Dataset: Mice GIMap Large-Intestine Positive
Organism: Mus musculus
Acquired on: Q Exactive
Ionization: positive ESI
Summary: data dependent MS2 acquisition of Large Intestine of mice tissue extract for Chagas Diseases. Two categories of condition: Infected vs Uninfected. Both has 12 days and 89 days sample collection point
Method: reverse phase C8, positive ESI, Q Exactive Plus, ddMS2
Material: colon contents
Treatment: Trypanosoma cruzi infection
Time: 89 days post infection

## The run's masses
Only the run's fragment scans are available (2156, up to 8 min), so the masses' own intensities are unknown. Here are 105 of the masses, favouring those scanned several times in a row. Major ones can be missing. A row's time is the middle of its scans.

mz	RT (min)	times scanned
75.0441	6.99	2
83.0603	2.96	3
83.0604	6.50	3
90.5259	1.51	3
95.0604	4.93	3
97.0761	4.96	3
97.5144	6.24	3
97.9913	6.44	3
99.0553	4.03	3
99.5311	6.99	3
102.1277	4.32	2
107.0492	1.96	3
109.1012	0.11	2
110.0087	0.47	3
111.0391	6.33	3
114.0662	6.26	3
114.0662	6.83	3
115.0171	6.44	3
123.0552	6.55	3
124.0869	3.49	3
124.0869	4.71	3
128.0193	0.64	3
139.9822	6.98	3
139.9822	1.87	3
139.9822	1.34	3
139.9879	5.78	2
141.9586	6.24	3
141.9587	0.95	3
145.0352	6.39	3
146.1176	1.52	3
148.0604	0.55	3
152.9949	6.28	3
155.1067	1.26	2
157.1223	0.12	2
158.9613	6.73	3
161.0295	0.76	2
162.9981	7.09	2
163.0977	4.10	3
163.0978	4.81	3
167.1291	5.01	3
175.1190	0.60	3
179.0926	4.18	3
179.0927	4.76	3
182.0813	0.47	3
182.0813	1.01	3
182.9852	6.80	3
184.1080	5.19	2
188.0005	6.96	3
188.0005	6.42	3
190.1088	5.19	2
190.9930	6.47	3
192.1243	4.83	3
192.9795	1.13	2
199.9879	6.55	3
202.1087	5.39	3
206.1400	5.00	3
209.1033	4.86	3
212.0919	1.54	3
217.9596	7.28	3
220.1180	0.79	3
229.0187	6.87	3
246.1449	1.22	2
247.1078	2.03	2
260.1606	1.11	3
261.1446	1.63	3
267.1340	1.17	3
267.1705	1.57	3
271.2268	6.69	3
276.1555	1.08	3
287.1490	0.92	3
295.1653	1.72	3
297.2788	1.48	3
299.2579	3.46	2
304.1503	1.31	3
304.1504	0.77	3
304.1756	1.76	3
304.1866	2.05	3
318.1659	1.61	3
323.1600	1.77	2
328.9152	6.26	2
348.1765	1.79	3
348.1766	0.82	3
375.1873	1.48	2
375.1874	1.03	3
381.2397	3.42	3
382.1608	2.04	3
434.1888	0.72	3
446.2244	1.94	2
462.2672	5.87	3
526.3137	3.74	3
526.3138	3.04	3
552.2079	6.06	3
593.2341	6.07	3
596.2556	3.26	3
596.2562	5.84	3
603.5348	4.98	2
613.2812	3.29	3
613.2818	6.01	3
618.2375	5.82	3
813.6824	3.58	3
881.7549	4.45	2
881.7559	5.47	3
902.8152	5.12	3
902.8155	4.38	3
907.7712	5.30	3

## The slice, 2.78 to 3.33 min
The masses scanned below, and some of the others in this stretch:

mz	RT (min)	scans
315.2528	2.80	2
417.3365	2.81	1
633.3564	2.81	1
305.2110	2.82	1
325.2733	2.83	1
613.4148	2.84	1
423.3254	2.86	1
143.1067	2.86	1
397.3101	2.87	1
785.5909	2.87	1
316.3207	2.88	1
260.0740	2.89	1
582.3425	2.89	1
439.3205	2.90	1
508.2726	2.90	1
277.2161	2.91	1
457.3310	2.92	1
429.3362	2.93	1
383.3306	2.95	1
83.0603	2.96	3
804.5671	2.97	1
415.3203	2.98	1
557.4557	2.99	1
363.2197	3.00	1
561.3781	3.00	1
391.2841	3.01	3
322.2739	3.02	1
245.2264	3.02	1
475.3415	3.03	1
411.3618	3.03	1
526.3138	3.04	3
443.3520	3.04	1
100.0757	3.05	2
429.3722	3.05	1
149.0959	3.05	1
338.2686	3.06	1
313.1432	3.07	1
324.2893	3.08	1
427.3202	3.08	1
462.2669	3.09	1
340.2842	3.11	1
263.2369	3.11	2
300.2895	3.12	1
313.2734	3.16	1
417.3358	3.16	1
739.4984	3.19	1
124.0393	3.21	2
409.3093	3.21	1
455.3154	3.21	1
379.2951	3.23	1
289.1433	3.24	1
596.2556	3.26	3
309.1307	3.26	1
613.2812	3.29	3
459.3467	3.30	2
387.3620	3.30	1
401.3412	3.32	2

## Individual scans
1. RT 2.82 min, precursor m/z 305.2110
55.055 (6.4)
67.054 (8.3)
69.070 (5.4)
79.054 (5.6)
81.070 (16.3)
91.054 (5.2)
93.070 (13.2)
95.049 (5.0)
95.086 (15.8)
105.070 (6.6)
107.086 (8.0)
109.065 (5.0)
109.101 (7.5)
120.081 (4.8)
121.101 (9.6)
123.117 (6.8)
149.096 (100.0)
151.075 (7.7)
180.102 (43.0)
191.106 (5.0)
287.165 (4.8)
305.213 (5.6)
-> The ion is C19H29O3+. Another ion of the same compound would help confirm this. Estimated probability 0.92.
Peak assignments: m/z 55.055 C4H7+; m/z 67.054 C5H7+; m/z 69.070 C5H9+; m/z 79.054 C6H7+; m/z 81.070 C6H9+; m/z 91.054 C7H7+; m/z 93.070 C7H9+; m/z 95.049 C6H7O+; m/z 95.086 C7H11+; m/z 105.070 C8H9+; m/z 107.086 C8H11+; m/z 109.065 C7H9O+; m/z 109.101 C8H13+; m/z 121.101 C9H13+; m/z 123.117 C9H15+; m/z 149.096 C10H13O+; m/z 151.075 C9H11O2+; m/z 191.106 C12H15O2+; m/z 305.213 C19H29O3+ (precursor)

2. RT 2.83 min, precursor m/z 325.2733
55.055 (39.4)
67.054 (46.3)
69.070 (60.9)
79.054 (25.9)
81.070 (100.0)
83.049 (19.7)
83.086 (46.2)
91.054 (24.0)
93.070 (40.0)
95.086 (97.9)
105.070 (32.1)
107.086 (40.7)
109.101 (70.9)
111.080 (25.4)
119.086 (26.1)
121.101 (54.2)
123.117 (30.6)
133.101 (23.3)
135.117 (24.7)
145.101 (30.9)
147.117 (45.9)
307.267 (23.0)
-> The ion is C20H37O3+. Estimated probability 1.00.
Peak assignments: m/z 55.055 C4H7+; m/z 67.054 C5H7+; m/z 69.070 C5H9+; m/z 79.054 C6H7+; m/z 81.070 C6H9+; m/z 83.049 C5H7O+; m/z 83.086 C6H11+; m/z 91.054 C7H7+; m/z 93.070 C7H9+; m/z 95.086 C7H11+; m/z 105.070 C8H9+; m/z 107.086 C8H11+; m/z 109.101 C8H13+; m/z 111.080 C7H11O+; m/z 119.086 C9H11+; m/z 121.101 C9H13+; m/z 123.117 C9H15+; m/z 133.101 C10H13+; m/z 135.117 C10H15+; m/z 145.101 C11H13+; m/z 147.117 C11H15+

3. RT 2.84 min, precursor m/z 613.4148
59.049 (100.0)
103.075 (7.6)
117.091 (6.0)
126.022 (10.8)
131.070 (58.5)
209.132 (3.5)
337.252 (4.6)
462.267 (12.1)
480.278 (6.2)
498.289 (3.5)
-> Likely formula C30H60O12 ([M+H]+, ion C30H61O12+). Estimated probability 0.91.
Ranked candidates for C30H60O12 [M+H]+: 0.16 CC(O)COC(C)COC(C)COC(C)COC(C)COC(C)COC(C)COC(C)COC(C)COCCC(=O)O; 0.08 CC(O)COC(C)COC(C)COC(C)COC(C)COC(C)COC(C)COC(C)COC(C)COC(C)C(=O)O (in silico); 0.76 other
Peak assignments: m/z 59.049 C3H7O+; m/z 103.075 C5H11O2+; m/z 117.091 C6H13O2+; m/z 131.070 C6H11O3+; m/z 337.252 C24H33O+

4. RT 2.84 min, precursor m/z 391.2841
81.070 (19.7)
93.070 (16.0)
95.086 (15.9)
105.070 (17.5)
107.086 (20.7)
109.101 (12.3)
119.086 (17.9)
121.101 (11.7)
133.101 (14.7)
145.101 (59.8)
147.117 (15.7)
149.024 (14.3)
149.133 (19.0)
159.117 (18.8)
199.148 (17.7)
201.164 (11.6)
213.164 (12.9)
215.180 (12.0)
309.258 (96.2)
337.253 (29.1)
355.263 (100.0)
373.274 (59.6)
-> [M+H]+, C24H38O4, CC(CCC(=O)O)C1CCC2C3CCC4CC(O)CCC4(C)C3CC(=O)C12C, 12-Ketolithocholic acid [level 2] A positional isomer or stereoisomer could give the same spectrum.
Peak assignments: m/z 81.070 C6H9+; m/z 93.070 C7H9+; m/z 95.086 C7H11+; m/z 105.070 C8H9+; m/z 107.086 C8H11+; m/z 109.101 C8H13+; m/z 119.086 C9H11+; m/z 121.101 C9H13+; m/z 133.101 C10H13+; m/z 145.101 C11H13+; m/z 147.117 C11H15+; m/z 149.133 C11H17+; m/z 159.117 C12H15+; m/z 199.148 C15H19+; m/z 201.164 C15H21+; m/z 213.164 C16H21+; m/z 215.180 C16H23+; m/z 309.258 C23H33+; m/z 337.253 C24H33O+ loss of 3 H2O; m/z 355.263 C24H35O2+ loss of 2 H2O; m/z 373.274 C24H37O3+ loss of H2O

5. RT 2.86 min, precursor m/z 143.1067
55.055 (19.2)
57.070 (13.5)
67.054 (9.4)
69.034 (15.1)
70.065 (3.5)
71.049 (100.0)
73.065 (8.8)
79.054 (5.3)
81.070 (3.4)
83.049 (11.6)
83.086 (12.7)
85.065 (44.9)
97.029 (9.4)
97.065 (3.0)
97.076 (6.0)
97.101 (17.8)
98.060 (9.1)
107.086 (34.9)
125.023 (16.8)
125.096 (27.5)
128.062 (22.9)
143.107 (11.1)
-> Likely formula C8H14O2 ([M+H]+, ion C8H15O2+). Estimated probability 0.87.
Peak assignments: m/z 55.055 C4H7+ loss of C4H8O2; m/z 57.070 C4H9+ loss of C4H6O2; m/z 67.054 C5H7+ loss of C3H8O2; m/z 69.034 C4H5O+ loss of C4H10O; m/z 71.049 C4H7O+ loss of C4H8O; m/z 73.065 C4H9O+ loss of C4H6O; m/z 79.054 C6H7+; m/z 83.049 C5H7O+ loss of C3H8O; m/z 83.086 C6H11+ loss of C2H4O2; m/z 85.065 C5H9O+ loss of C3H6O; m/z 97.101 C7H13+ loss of CH2O2; m/z 107.086 C8H11+ loss of 2 H2O; m/z 125.096 C8H13O+ loss of H2O; m/z 143.107 C8H15O2+ (precursor)

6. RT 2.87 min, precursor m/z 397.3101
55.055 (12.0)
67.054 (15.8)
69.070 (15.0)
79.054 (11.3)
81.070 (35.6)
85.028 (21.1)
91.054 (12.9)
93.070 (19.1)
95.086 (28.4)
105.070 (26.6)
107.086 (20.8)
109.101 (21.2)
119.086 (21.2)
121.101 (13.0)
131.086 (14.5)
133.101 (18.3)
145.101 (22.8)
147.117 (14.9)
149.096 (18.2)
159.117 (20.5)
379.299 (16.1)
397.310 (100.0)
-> The ion is C27H41O2+. Estimated probability 1.00.
Ranked candidates: 0.22 3beta,7alpha-Dihydroxy-5-cholestenoate, CC(CCCC(C)C1CCC2C3C(O)C=C4CC(O)CCC4(C)C3CCC12C)C(=O)O as [M+H-2H2O]+; 0.04 CC(CCCC(C)C1CCC2C3C=CC4=CC(O)CCC4(C)C3CCC12C)C(=O)O as [M+H-H2O]+; 0.04 3beta,4beta-dihydroxycholest-5-en-26-oate, CC(CCCC(C)C1CCC2C3CC=C4C(O)C(O)CCC4(C)C3CCC12C)C(=O)O as [M+H-2H2O]+; 0.70 other
Peak assignments: m/z 55.055 C4H7+; m/z 67.054 C5H7+; m/z 69.070 C5H9+; m/z 79.054 C6H7+; m/z 81.070 C6H9+; m/z 85.028 C4H5O2+; m/z 91.054 C7H7+; m/z 93.070 C7H9+; m/z 95.086 C7H11+; m/z 105.070 C8H9+; m/z 107.086 C8H11+; m/z 109.101 C8H13+; m/z 119.086 C9H11+; m/z 121.101 C9H13+; m/z 131.086 C10H11+; m/z 133.101 C10H13+; m/z 145.101 C11H13+; m/z 147.117 C11H15+; m/z 149.096 C10H13O+; m/z 159.117 C12H15+; m/z 379.299 C27H39O+ loss of H2O; m/z 397.310 C27H41O2+ (precursor)

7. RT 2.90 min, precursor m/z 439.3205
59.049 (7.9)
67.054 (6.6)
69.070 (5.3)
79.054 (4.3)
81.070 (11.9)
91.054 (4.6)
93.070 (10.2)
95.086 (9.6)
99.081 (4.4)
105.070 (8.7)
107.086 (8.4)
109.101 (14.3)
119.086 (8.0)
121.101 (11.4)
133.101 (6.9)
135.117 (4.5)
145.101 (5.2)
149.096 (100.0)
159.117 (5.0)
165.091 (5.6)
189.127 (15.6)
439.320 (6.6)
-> The ion is C29H43O3+. Estimated probability 0.98.
Peak assignments: m/z 59.049 C3H7O+; m/z 67.054 C5H7+; m/z 69.070 C5H9+; m/z 79.054 C6H7+; m/z 81.070 C6H9+; m/z 91.054 C7H7+; m/z 93.070 C7H9+; m/z 95.086 C7H11+; m/z 99.081 C6H11O+; m/z 105.070 C8H9+; m/z 107.086 C8H11+; m/z 109.101 C8H13+; m/z 119.086 C9H11+; m/z 121.101 C9H13+; m/z 133.101 C10H13+; m/z 135.117 C10H15+; m/z 145.101 C11H13+; m/z 149.096 C10H13O+; m/z 159.117 C12H15+; m/z 165.091 C10H13O2+; m/z 189.127 C13H17O+; m/z 439.320 C29H43O3+ (precursor)

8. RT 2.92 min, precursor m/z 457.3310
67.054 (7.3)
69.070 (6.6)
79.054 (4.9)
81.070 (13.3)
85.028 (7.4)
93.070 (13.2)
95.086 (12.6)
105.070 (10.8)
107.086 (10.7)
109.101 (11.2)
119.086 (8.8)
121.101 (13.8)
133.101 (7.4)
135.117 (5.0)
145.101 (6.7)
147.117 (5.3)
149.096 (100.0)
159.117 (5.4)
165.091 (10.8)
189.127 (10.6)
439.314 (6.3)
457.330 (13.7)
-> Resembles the [M+H]+ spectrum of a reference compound (COC(=O)C1(C)CCC2(C)CCC3(C)C(=CC(=O)C4C5(C)CCC(=O)C(C)(C)C5CCC43C)C2C1, m/z 483.3469); the precursor differs by -C2H2. Ion C29H45O4+, neutral C29H44O4. The scaffold is a hypothesis.
Peak assignments: m/z 67.054 C5H7+; m/z 69.070 C5H9+; m/z 79.054 C6H7+; m/z 81.070 C6H9+; m/z 93.070 C7H9+; m/z 95.086 C7H11+; m/z 105.070 C8H9+; m/z 107.086 C8H11+; m/z 109.101 C8H13+; m/z 119.086 C9H11+; m/z 121.101 C9H13+; m/z 133.101 C10H13+; m/z 135.117 C10H15+; m/z 145.101 C11H13+; m/z 147.117 C11H15+; m/z 149.096 C10H13O+; m/z 159.117 C12H15+; m/z 189.127 C13H17O+; m/z 457.330 C29H45O4+ (precursor)

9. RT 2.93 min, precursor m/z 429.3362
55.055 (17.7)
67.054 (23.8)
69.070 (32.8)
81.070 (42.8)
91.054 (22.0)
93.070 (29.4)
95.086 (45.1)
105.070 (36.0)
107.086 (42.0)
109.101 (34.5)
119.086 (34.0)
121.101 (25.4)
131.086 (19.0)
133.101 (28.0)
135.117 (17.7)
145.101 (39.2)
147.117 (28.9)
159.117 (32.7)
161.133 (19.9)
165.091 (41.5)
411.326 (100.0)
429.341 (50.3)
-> Formula C28H44O3 ([M+H]+), rings plus double bonds: 7. No structure assigned.
Peak assignments: m/z 55.055 C4H7+; m/z 67.054 C5H7+; m/z 69.070 C5H9+; m/z 81.070 C6H9+; m/z 91.054 C7H7+; m/z 93.070 C7H9+; m/z 95.086 C7H11+; m/z 105.070 C8H9+; m/z 107.086 C8H11+; m/z 109.101 C8H13+; m/z 119.086 C9H11+; m/z 121.101 C9H13+; m/z 131.086 C10H11+; m/z 133.101 C10H13+; m/z 135.117 C10H15+; m/z 145.101 C11H13+; m/z 147.117 C11H15+; m/z 159.117 C12H15+; m/z 161.133 C12H17+; m/z 165.091 C10H13O2+; m/z 411.326 C28H43O2+ loss of H2O; m/z 429.341 C28H45O3+ (precursor)

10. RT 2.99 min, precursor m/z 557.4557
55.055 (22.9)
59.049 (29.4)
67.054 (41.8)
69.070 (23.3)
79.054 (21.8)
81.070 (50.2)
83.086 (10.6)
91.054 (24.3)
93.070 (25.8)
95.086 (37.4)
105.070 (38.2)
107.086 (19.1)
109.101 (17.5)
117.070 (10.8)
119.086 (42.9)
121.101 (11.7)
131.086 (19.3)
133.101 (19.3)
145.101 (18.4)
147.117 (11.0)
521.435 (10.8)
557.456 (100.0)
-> Level 4: C36H61O4+.
Peak assignments: m/z 55.055 C4H7+; m/z 59.049 C3H7O+; m/z 67.054 C5H7+; m/z 69.070 C5H9+; m/z 79.054 C6H7+; m/z 81.070 C6H9+; m/z 83.086 C6H11+; m/z 91.054 C7H7+; m/z 93.070 C7H9+; m/z 95.086 C7H11+; m/z 105.070 C8H9+; m/z 107.086 C8H11+; m/z 109.101 C8H13+; m/z 117.070 C9H9+; m/z 119.086 C9H11+; m/z 121.101 C9H13+; m/z 131.086 C10H11+; m/z 133.101 C10H13+; m/z 145.101 C11H13+; m/z 147.117 C11H15+; m/z 521.435 C36H57O2+ loss of 2 H2O; m/z 557.456 C36H61O4+ (precursor)

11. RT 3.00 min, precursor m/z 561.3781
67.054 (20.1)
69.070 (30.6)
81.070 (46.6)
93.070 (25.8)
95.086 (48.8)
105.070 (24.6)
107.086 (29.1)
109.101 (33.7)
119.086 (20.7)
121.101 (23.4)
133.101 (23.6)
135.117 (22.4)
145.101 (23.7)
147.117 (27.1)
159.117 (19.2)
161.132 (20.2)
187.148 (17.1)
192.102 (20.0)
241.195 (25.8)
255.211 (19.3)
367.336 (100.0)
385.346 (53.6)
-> The ion is C33H53O7+. Estimated probability 0.90.
Ranked candidates for C33H52O7 [M+H]+: 0.39 Vitamin D3 glucosiduronate, C=C1CCC(OC2OC(C(=O)O)C(O)C(O)C2O)CC1=CC=C1CCCC2(C)C1CCC2C(C)CCCC(C)C; 0.61 other
Peak assignments: m/z 67.054 C5H7+; m/z 69.070 C5H9+; m/z 81.070 C6H9+; m/z 93.070 C7H9+; m/z 95.086 C7H11+; m/z 105.070 C8H9+; m/z 107.086 C8H11+; m/z 109.101 C8H13+; m/z 119.086 C9H11+; m/z 121.101 C9H13+; m/z 133.101 C10H13+; m/z 135.117 C10H15+; m/z 145.101 C11H13+; m/z 147.117 C11H15+; m/z 159.117 C12H15+; m/z 161.132 C12H17+; m/z 187.148 C14H19+; m/z 241.195 C18H25+; m/z 255.211 C19H27+; m/z 367.336 C27H43+; m/z 385.346 C27H45O+

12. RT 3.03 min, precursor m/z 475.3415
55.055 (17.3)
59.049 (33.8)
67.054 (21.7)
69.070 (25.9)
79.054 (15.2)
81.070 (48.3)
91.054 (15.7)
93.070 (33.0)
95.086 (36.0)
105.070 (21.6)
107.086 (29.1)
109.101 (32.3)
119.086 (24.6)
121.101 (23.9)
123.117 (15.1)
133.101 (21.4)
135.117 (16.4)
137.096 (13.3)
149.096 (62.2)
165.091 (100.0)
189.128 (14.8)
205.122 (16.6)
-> Likely formula C29H46O5 ([M+H]+, ion C29H47O5+). Estimated probability 0.74.
Peak assignments: m/z 55.055 C4H7+; m/z 59.049 C3H7O+; m/z 67.054 C5H7+; m/z 69.070 C5H9+; m/z 79.054 C6H7+; m/z 81.070 C6H9+; m/z 91.054 C7H7+; m/z 93.070 C7H9+; m/z 95.086 C7H11+; m/z 105.070 C8H9+; m/z 107.086 C8H11+; m/z 109.101 C8H13+; m/z 119.086 C9H11+; m/z 121.101 C9H13+; m/z 123.117 C9H15+; m/z 133.101 C10H13+; m/z 135.117 C10H15+; m/z 137.096 C9H13O+; m/z 149.096 C10H13O+; m/z 165.091 C10H13O2+; m/z 189.128 C13H17O+; m/z 205.122 C13H17O2+

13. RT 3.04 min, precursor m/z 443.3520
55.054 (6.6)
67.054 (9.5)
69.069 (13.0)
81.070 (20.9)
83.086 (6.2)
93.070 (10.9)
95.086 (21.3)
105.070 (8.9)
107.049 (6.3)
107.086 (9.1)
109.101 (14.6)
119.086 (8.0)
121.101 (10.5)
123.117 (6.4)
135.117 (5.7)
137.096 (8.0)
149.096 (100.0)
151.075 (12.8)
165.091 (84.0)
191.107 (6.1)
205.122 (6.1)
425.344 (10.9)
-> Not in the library, but it fragments like 11-oxo-alpha-amyrin (CC1CCC2(C)CCC3(C)C(=CC(=O)C4C5(C)CCC(O)C(C)(C)C5CCC43C)C2C1C) offset by +1.9793 = +O -CH2. Likely C29H46O3, observed as [M+H]+. The scaffold is a hypothesis.
Peak assignments: m/z 55.054 C4H7+; m/z 67.054 C5H7+; m/z 69.069 C5H9+; m/z 81.070 C6H9+; m/z 83.086 C6H11+; m/z 93.070 C7H9+; m/z 95.086 C7H11+; m/z 105.070 C8H9+; m/z 107.049 C7H7O+; m/z 107.086 C8H11+; m/z 109.101 C8H13+; m/z 119.086 C9H11+; m/z 121.101 C9H13+; m/z 123.117 C9H15+; m/z 135.117 C10H15+; m/z 137.096 C9H13O+; m/z 149.096 C10H13O+; m/z 151.075 C9H11O2+; m/z 165.091 C10H13O2+

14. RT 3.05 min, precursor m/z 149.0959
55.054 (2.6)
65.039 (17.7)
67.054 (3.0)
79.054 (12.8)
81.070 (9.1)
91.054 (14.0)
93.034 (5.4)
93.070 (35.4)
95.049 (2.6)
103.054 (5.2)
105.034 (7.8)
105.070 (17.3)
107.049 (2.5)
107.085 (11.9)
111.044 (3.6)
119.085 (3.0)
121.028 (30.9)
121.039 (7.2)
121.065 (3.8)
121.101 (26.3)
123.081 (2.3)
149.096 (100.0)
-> The ion is C10H13O+. Estimated probability 1.00.
Peak assignments: m/z 55.054 C4H7+ loss of C6H6O; m/z 65.039 C5H5+ loss of C5H8O; m/z 67.054 C5H7+ loss of C5H6O; m/z 79.054 C6H7+ loss of C4H6O; m/z 81.070 C6H9+ loss of C4H4O; m/z 91.054 C7H7+ loss of C3H6O; m/z 93.034 C6H5O+ loss of C4H8; m/z 93.070 C7H9+ loss of C3H4O; m/z 95.049 C6H7O+ loss of C4H6; m/z 103.054 C8H7+ loss of C2H6O; m/z 105.034 C7H5O+ loss of C3H8; m/z 105.070 C8H9+ loss of C2H4O; m/z 107.049 C7H7O+ loss of C3H6; m/z 107.085 C8H11+ loss of C2H2O; m/z 119.085 C9H11+ loss of CH2O; m/z 121.065 C8H9O+ loss of C2H4; m/z 121.101 C9H13+ loss of CO; m/z 123.081 C8H11O+ loss of C2H2; m/z 149.096 C10H13O+ (precursor)

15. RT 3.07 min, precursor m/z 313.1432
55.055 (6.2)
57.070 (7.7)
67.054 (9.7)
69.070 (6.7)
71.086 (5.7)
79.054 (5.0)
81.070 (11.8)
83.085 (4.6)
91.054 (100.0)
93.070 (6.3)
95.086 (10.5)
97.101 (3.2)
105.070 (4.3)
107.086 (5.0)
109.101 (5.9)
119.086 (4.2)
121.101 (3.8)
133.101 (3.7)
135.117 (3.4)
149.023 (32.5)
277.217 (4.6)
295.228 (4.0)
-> [M+H]+ of C19H20O4; probably Benzyl butyl phthalate, CCCCOC(=O)c1ccccc1C(=O)OCc1ccccc1 or a near isomer. Estimated probability 0.85.
Peak assignments: m/z 55.055 C4H7+; m/z 57.070 C4H9+; m/z 67.054 C5H7+; m/z 69.070 C5H9+; m/z 71.086 C5H11+; m/z 79.054 C6H7+; m/z 81.070 C6H9+; m/z 83.085 C6H11+; m/z 91.054 C7H7+; m/z 93.070 C7H9+; m/z 95.086 C7H11+; m/z 105.070 C8H9+; m/z 107.086 C8H11+; m/z 109.101 C8H13+; m/z 119.086 C9H11+; m/z 149.023 C8H5O3+

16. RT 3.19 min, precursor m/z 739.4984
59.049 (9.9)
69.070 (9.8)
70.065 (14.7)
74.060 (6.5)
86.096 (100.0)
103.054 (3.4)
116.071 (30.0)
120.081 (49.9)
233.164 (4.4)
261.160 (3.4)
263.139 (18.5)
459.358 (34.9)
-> Likely formula C42H66N4O7 ([M+H]+, ion C42H67N4O7+). Estimated probability 0.91. Class: Carboxylic acids and derivatives.
Ranked candidates for C42H66N4O7 [M+H]+: 0.18 CCCCCC=CCC=CCCCCCCCC(=O)NC(C(=O)NC(C(=O)NC(Cc1ccccc1)C(=O)N1CCCC1C(=O)O)C(C)CC)C(C)O (in silico); 0.82 other
Peak assignments: m/z 59.049 C3H7O+; m/z 69.070 C5H9+; m/z 70.065 C4H8N+; m/z 74.060 C3H8NO+; m/z 86.096 C5H12N+; m/z 116.071 C5H10NO2+; m/z 120.081 C8H10N+; m/z 233.164 C14H21N2O+; m/z 263.139 C14H19N2O3+; m/z 459.358 C28H47N2O3+

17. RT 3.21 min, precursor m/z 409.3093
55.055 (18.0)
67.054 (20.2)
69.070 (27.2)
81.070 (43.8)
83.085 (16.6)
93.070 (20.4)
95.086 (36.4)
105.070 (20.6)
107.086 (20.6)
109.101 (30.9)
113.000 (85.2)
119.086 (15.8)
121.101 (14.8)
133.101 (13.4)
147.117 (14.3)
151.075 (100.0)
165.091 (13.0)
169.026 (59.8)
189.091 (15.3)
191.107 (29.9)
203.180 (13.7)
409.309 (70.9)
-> Best ion formula, uncertain: C28H41O2+. This scan alone may not settle the call. Estimated probability 0.86.
Peak assignments: m/z 55.055 C4H7+; m/z 67.054 C5H7+; m/z 69.070 C5H9+; m/z 81.070 C6H9+; m/z 83.085 C6H11+; m/z 93.070 C7H9+; m/z 95.086 C7H11+; m/z 105.070 C8H9+; m/z 107.086 C8H11+; m/z 109.101 C8H13+; m/z 119.086 C9H11+; m/z 121.101 C9H13+; m/z 133.101 C10H13+; m/z 147.117 C11H15+; m/z 151.075 C9H11O2+; m/z 165.091 C10H13O2+; m/z 189.091 C12H13O2+; m/z 191.107 C12H15O2+; m/z 203.180 C15H23+; m/z 409.309 C28H41O2+ (precursor)

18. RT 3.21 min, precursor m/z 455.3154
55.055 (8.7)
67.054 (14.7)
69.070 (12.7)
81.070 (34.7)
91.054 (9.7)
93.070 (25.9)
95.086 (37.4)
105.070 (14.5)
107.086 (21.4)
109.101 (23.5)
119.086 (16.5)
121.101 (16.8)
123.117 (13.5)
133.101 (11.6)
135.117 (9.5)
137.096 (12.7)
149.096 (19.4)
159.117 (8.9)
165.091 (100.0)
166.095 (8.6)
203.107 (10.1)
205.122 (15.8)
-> The ion is C29H43O4+. Estimated probability 0.99. Class: Prenol lipids.
Peak assignments: m/z 55.055 C4H7+; m/z 67.054 C5H7+; m/z 69.070 C5H9+; m/z 81.070 C6H9+; m/z 91.054 C7H7+; m/z 93.070 C7H9+; m/z 95.086 C7H11+; m/z 105.070 C8H9+; m/z 107.086 C8H11+; m/z 109.101 C8H13+; m/z 119.086 C9H11+; m/z 121.101 C9H13+; m/z 123.117 C9H15+; m/z 133.101 C10H13+; m/z 135.117 C10H15+; m/z 137.096 C9H13O+; m/z 149.096 C10H13O+; m/z 159.117 C12H15+; m/z 165.091 C10H13O2+; m/z 203.107 C13H15O2+; m/z 205.122 C13H17O2+

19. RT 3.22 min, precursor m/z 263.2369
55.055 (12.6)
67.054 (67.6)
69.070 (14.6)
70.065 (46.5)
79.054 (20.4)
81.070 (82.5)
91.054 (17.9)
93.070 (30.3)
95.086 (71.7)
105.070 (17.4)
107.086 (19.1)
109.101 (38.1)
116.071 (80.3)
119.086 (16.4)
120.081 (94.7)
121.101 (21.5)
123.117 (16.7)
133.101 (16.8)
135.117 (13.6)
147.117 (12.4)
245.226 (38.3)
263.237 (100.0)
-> Neutral losses: H2O to 245.226. Low-mass fragments fit 147.117 C11H15+, 135.117 C10H15+, 133.101 C10H13+, 123.117 C9H15+, 121.101 C9H13+, 119.086 C9H11+, 109.101 C8H13+, 107.086 C8H11+, 105.070 C8H9+, 95.086 C7H11+, 93.070 C7H9+, 91.054 C7H7+, 81.070 C6H9+, 79.054 C6H7+, 69.070 C5H9+, 67.054 C5H7+, 55.055 C4H7+. Possible markers: 91.054 (benzyl or tropylium).

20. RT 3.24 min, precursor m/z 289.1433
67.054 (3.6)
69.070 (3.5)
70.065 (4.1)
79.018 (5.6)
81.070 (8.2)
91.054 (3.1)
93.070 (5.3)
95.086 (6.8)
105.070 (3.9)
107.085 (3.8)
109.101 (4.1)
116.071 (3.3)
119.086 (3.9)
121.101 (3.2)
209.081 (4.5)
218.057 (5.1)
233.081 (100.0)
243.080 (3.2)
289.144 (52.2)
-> Likely formula C17H20O4 ([M+H]+, ion C17H21O4+). Estimated probability 0.92.
Peak assignments: m/z 79.018 C5H3O+; m/z 81.070 C6H9+; m/z 93.070 C7H9+; m/z 95.086 C7H11+; m/z 109.101 C8H13+; m/z 209.081 C11H13O4+ loss of C6H8; m/z 233.081 C13H13O4+ loss of C4H8; m/z 289.144 C17H21O4+ (precursor)

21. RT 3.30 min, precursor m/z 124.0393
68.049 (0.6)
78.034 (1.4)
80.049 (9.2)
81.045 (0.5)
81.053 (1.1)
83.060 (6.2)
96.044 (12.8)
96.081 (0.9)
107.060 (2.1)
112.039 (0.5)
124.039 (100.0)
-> Tentatively nicotinic acid, O=C(O)c1cccnc1 or a related isomer (C6H5NO2, [M+H]+). Estimated probability 0.67.
Ranked candidates for C6H5NO2 [M+H]+: 0.43 nicotinic acid, O=C(O)c1cccnc1; 0.57 other
Peak assignments: m/z 68.049 C4H6N+ loss of C2O2; m/z 78.034 C5H4N+ loss of CH2O2; m/z 80.049 C5H6N+ loss of CO2; m/z 96.044 C5H6NO+ loss of CO; m/z 124.039 C6H6NO2+ (precursor)

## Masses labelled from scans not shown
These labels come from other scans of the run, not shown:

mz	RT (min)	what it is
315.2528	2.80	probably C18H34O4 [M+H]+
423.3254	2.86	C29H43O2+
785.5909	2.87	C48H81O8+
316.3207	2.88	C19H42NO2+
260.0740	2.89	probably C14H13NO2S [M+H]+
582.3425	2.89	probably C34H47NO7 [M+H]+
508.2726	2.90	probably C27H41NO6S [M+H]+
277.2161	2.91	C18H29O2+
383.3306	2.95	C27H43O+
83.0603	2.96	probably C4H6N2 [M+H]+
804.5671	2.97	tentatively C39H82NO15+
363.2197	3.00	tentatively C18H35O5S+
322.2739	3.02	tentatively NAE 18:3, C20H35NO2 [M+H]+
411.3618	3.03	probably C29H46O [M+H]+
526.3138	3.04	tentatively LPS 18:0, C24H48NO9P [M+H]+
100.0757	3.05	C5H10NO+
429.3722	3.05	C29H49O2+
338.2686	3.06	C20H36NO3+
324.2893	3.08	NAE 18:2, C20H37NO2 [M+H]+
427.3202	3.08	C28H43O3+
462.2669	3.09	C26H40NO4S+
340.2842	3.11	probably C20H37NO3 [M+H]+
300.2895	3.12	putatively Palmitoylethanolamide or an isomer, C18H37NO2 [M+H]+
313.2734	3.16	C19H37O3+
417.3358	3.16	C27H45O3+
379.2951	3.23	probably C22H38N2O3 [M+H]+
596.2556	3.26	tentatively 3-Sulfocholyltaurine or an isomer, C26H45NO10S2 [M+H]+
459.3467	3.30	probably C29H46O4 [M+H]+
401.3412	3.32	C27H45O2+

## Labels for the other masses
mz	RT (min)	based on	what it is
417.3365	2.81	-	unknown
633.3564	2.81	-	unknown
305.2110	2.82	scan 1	probably C19H29O3+
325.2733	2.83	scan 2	C20H37O3+
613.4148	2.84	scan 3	probably C30H60O12 [M+H]+
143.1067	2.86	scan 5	probably C8H14O2 [M+H]+
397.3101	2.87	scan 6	C27H41O2+
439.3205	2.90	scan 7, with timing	probably [M+H-H2O]+ of the molecule that gives 457.3310 (C29H44O4)
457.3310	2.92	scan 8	probably C29H44O4 [M+H]+
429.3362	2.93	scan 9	probably C28H44O3 [M+H]+
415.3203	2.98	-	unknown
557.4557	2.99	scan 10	C36H61O4+
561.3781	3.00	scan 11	C33H53O7+
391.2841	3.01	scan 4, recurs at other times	putatively 12-Ketolithocholic acid, C24H38O4 [M+H]+ (perhaps background, or a peak's tail)
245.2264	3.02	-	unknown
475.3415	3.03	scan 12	probably C29H46O5 [M+H]+
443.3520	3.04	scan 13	probably C29H46O3 [M+H]+
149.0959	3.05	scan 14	C10H13O+
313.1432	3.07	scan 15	likely Benzyl butyl phthalate or an isomer, C19H20O4 [M+H]+, usually a lab contaminant
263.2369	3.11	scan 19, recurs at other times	unknown (perhaps background, or a peak's tail)
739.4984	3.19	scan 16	probably C42H66N4O7 [M+H]+
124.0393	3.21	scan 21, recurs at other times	tentatively nicotinic acid or an isomer, C6H5NO2 [M+H]+ (perhaps background, or a peak's tail)
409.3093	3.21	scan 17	tentatively C28H41O2+
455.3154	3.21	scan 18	C29H43O4+
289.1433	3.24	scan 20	probably C17H20O4 [M+H]+
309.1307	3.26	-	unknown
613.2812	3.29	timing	probably [M+NH4]+ of the molecule that gives 596.2556 (tentatively 3-Sulfocholyltaurine or an isomer)
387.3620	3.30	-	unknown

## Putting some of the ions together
- At 2.92 min, 2 masses probably come from one molecule, C29H44O4: 457.3310 [M+H]+ and 439.3205 [M+H-H2O]+.
- At 3.26 min, 2 masses probably come from one molecule, tentatively 3-Sulfocholyltaurine or an isomer (C26H45NO10S2): 596.2556 [M+H]+ and 613.2812 [M+NH4]+.